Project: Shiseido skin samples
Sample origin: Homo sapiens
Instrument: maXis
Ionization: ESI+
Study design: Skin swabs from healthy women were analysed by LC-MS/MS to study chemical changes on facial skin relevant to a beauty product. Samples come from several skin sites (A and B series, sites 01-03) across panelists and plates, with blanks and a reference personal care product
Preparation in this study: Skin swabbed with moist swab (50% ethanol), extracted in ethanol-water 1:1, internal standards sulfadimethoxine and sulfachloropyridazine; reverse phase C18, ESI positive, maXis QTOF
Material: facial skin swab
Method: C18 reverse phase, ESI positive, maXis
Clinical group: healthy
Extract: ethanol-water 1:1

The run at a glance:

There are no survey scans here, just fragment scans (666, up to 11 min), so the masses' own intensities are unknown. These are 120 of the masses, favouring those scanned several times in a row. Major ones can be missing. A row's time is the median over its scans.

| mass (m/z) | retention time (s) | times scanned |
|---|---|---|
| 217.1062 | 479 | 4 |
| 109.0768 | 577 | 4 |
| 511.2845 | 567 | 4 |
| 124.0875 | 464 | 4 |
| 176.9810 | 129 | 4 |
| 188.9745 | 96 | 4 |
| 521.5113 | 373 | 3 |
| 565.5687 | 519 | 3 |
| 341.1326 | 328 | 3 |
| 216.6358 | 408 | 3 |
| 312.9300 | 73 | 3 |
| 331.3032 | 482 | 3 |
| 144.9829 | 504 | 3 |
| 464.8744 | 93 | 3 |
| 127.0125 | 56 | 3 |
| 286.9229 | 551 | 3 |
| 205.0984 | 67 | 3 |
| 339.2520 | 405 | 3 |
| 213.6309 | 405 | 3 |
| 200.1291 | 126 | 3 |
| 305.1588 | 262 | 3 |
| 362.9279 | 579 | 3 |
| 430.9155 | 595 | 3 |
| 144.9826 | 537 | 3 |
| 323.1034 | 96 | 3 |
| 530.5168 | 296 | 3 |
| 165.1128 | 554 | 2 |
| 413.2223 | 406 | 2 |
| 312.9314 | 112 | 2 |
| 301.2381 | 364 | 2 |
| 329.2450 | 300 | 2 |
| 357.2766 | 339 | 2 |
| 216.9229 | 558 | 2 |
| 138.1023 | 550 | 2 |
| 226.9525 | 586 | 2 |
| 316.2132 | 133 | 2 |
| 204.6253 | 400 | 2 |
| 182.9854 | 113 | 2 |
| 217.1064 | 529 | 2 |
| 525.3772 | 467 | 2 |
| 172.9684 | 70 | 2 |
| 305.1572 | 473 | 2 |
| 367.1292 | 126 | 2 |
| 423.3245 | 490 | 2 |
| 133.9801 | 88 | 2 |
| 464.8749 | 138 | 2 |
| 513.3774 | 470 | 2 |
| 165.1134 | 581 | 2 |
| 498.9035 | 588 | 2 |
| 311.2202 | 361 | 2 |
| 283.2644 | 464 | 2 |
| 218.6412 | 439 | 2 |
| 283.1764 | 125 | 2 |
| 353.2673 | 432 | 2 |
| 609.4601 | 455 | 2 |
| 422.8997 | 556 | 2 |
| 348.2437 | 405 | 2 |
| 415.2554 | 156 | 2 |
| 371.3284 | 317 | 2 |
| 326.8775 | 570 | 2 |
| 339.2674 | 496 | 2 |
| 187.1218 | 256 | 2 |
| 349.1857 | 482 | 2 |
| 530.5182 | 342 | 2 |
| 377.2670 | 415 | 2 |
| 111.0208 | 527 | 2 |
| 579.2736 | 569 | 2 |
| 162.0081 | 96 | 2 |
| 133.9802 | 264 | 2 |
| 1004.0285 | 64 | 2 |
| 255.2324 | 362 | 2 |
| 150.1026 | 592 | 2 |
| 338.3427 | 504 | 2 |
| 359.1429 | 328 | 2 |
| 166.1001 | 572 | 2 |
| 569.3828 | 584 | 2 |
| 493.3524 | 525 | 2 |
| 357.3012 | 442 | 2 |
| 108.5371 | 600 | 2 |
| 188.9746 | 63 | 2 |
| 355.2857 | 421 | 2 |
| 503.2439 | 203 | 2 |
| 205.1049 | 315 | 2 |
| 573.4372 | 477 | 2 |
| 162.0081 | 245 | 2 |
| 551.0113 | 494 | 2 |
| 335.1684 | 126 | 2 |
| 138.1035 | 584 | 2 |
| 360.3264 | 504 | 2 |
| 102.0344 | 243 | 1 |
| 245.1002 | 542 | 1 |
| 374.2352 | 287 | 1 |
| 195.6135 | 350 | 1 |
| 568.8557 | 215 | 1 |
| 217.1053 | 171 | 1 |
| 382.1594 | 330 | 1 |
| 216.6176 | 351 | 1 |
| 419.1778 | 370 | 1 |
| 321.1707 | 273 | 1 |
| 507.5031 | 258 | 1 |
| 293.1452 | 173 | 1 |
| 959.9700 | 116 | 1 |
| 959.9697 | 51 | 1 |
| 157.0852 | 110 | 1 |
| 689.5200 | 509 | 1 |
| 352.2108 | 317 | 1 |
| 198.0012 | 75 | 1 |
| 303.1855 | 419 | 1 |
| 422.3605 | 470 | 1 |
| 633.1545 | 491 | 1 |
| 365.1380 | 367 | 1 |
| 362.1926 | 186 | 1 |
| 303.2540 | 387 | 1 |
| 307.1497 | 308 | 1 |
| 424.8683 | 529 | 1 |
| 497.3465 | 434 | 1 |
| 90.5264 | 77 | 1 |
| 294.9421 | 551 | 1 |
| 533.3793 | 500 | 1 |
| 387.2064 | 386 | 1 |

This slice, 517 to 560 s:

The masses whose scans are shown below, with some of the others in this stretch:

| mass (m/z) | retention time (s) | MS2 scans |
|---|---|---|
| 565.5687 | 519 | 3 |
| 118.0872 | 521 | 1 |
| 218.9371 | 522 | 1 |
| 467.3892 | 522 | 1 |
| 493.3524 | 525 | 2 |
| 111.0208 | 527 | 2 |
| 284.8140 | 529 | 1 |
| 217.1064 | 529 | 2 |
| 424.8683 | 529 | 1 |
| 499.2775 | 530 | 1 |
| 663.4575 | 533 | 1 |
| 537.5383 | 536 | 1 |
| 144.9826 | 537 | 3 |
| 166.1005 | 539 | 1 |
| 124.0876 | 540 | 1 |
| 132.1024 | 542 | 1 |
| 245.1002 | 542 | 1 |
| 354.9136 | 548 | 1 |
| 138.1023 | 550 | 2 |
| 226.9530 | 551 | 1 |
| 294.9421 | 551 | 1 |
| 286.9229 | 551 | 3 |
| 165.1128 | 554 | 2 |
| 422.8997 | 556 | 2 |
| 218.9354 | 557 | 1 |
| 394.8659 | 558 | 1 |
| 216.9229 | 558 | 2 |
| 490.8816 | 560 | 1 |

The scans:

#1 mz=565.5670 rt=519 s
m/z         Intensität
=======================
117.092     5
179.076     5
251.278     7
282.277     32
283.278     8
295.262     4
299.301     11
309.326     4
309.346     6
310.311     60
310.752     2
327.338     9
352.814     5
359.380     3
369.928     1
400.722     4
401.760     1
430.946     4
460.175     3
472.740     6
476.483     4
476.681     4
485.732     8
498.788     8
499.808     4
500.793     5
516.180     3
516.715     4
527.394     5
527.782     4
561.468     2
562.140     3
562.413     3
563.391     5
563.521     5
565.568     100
Ion formula probably C36H73N2O2+. Confidence 0.56.
Peak formulas, by exact mass: 117.092: C6H13O2+; 282.277: C18H36NO+; 295.262: C19H35O2+; 309.326: C20H41N2+; 310.311: C20H40NO+; 327.338: C20H43N2O+; 476.483: C32H62NO+ (C4H11NO lost); 565.568: C36H73N2O2+ precursor
Candidates for C36H72N2O2 [M+H]+, with the chance of each: N-[2-(hexadecanoylamino)ethyl]octadecanamide, CCCCCCCCCCCCCCCCCC(=O)NCCNC(=O)CCCCCCCCCCCCCCC 0.33; N-[4-(hexadecanoylamino)butyl]hexadecanamide, CCCCCCCCCCCCCCCC(=O)NCCCCNC(=O)CCCCCCCCCCCCCCC 0.09; other 0.58

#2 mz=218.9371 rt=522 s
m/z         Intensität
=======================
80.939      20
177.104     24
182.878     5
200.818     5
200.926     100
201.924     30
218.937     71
Precursor loses H2O to 200.926. Candidate ion formulas, none certain: C4H6Cl2O4P+ 0.16.

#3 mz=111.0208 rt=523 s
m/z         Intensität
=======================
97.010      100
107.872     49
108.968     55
Ion formula probably C2H8O3P+.

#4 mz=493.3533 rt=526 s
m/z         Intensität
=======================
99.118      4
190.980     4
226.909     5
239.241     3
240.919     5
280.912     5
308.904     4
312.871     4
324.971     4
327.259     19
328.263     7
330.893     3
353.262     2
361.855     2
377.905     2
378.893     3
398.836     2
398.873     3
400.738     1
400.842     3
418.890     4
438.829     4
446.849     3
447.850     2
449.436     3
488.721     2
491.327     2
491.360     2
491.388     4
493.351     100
Ion formula probably C27H50NaO6+. A better scan would help confirm this.

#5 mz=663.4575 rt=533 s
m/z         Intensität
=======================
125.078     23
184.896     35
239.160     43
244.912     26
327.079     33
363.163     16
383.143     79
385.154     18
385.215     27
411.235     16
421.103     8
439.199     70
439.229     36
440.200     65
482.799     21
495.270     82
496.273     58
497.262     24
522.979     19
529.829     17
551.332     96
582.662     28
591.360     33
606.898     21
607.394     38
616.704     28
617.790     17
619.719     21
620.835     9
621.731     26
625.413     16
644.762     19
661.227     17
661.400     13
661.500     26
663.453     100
Ion C42H64O4P+, likely [M+H]+ of C42H63O4P; structure open.

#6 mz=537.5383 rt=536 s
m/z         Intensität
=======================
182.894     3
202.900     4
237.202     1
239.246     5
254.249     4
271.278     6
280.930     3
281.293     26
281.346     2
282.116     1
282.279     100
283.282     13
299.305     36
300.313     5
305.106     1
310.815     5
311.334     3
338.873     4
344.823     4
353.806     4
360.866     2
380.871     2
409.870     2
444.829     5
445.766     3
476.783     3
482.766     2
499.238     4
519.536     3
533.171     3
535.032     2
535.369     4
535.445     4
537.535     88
[M+H]+ of C34H68N2O2; a weak lead is N-[2-(hexadecanoylamino)ethyl]hexadecanamide, CCCCCCCCCCCCCCCC(=O)NCCNC(=O)CCCCCCCCCCCCCCC or something close to it. Confidence 0.64. Class: Fatty Acyls.
Peak formulas, by exact mass: 239.246: C15H31N2+; 271.278: C16H35N2O+; 281.293: C18H37N2+; 282.279: C18H36NO+; 299.305: C18H39N2O+; 537.535: C34H69N2O2+ precursor

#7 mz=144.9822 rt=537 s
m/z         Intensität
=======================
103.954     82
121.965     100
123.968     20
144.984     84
Likely inorganic or metal-containing ion. Confidence 0.80.

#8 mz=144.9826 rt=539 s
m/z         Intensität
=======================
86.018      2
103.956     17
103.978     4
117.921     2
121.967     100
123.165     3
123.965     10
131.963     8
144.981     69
Likely inorganic or metal-containing ion. Confidence 0.80.

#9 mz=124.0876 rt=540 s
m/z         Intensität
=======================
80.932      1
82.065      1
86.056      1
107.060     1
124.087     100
Ion C6H10N3+, likely [M+H]+ of C6H9N3; structure open. Confidence 0.93.
Peak formulas, by exact mass: 82.065: C5H8N+ (CH2N2 lost); 107.060: C6H7N2+ (NH3 lost); 124.087: C6H10N3+ precursor
Candidates for C6H9N3 [M+H]+, with the chance of each: 2-amino-4,6-dimethylpyrimidine, Cc1cc(C)nc(N)n1 0.36; benzene-1,3,5-triamine, Nc1cc(N)cc(N)c1 0.08; 2-methyl-1H-pyrrole-3-carboximidamide, Cc1[nH]ccc1C(=N)N 0.05; other 0.51

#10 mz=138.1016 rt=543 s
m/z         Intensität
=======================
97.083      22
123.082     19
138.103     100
Ion formula probably C7H12N3+. A better scan would help confirm this.

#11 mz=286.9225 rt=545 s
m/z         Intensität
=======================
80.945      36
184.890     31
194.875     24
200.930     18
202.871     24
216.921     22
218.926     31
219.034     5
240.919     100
Likely inorganic or metal-containing ion. A better scan would help confirm this. Confidence 0.76.

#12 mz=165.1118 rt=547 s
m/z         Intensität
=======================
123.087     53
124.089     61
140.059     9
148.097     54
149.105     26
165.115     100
Ion formula probably C8H13N4+. A better scan would help confirm this.

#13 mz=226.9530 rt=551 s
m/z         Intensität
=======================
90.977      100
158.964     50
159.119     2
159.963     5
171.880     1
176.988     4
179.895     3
Likely salt cluster ion. A better scan would help confirm this. Confidence 0.95.

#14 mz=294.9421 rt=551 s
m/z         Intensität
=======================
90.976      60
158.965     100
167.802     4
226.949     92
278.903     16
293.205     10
Likely salt cluster ion. Confidence 0.97.

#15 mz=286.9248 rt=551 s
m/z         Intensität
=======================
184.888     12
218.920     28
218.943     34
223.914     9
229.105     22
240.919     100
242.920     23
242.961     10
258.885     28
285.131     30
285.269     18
Likely inorganic or metal-containing ion. A better scan would help confirm this. Confidence 0.76.

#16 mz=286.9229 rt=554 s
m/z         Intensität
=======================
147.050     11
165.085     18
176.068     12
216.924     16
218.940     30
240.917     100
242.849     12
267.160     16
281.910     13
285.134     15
Likely inorganic or metal-containing ion. A better scan would help confirm this. Confidence 0.71.

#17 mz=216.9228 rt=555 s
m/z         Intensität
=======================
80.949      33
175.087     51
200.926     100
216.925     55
Ion formula probably C5H4Cl3O3+.

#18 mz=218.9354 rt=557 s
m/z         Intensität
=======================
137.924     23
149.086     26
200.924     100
Likely inorganic or metal-containing ion. A better scan would help confirm this. Confidence 0.78.

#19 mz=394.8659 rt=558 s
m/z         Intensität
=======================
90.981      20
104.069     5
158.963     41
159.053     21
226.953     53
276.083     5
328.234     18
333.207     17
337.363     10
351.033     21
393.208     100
Probably not a sample metabolite as such: salt cluster ion, C3H7O8Cl2Na5K+. A better scan would help confirm this. Confidence 0.94.

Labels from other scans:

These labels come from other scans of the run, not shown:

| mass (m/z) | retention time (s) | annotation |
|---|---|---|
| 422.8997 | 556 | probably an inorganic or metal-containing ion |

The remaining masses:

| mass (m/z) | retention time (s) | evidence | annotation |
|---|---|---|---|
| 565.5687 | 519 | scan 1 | tentatively C36H73N2O2+ |
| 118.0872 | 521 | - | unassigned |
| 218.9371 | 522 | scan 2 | unassigned |
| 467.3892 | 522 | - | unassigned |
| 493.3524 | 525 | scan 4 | tentatively C27H50NaO6+ |
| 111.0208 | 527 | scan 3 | tentatively C2H8O3P+ |
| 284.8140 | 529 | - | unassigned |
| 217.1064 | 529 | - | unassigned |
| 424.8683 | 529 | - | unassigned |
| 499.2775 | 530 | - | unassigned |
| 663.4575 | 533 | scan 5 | probably C42H63O4P [M+H]+ |
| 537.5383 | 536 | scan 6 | tentatively N-[2-(hexadecanoylamino)ethyl]hexadecanamide or an isomer, C34H68N2O2 [M+H]+, usually a lab contaminant |
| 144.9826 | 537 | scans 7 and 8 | probably an inorganic or metal-containing ion |
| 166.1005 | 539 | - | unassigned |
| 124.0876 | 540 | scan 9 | probably C6H9N3 [M+H]+ |
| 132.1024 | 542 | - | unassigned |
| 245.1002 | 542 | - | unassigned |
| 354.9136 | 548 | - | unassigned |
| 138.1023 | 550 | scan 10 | tentatively C7H12N3+ |
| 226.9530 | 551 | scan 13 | probably a salt cluster ion |
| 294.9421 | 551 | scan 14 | probably a salt cluster ion |
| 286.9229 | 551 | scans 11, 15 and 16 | probably an inorganic or metal-containing ion |
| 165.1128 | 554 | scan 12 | tentatively C8H13N4+ |
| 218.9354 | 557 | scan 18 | probably an inorganic or metal-containing ion |
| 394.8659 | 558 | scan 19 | probably a salt cluster ion |
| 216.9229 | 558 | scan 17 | tentatively C5H4Cl3O3+ |
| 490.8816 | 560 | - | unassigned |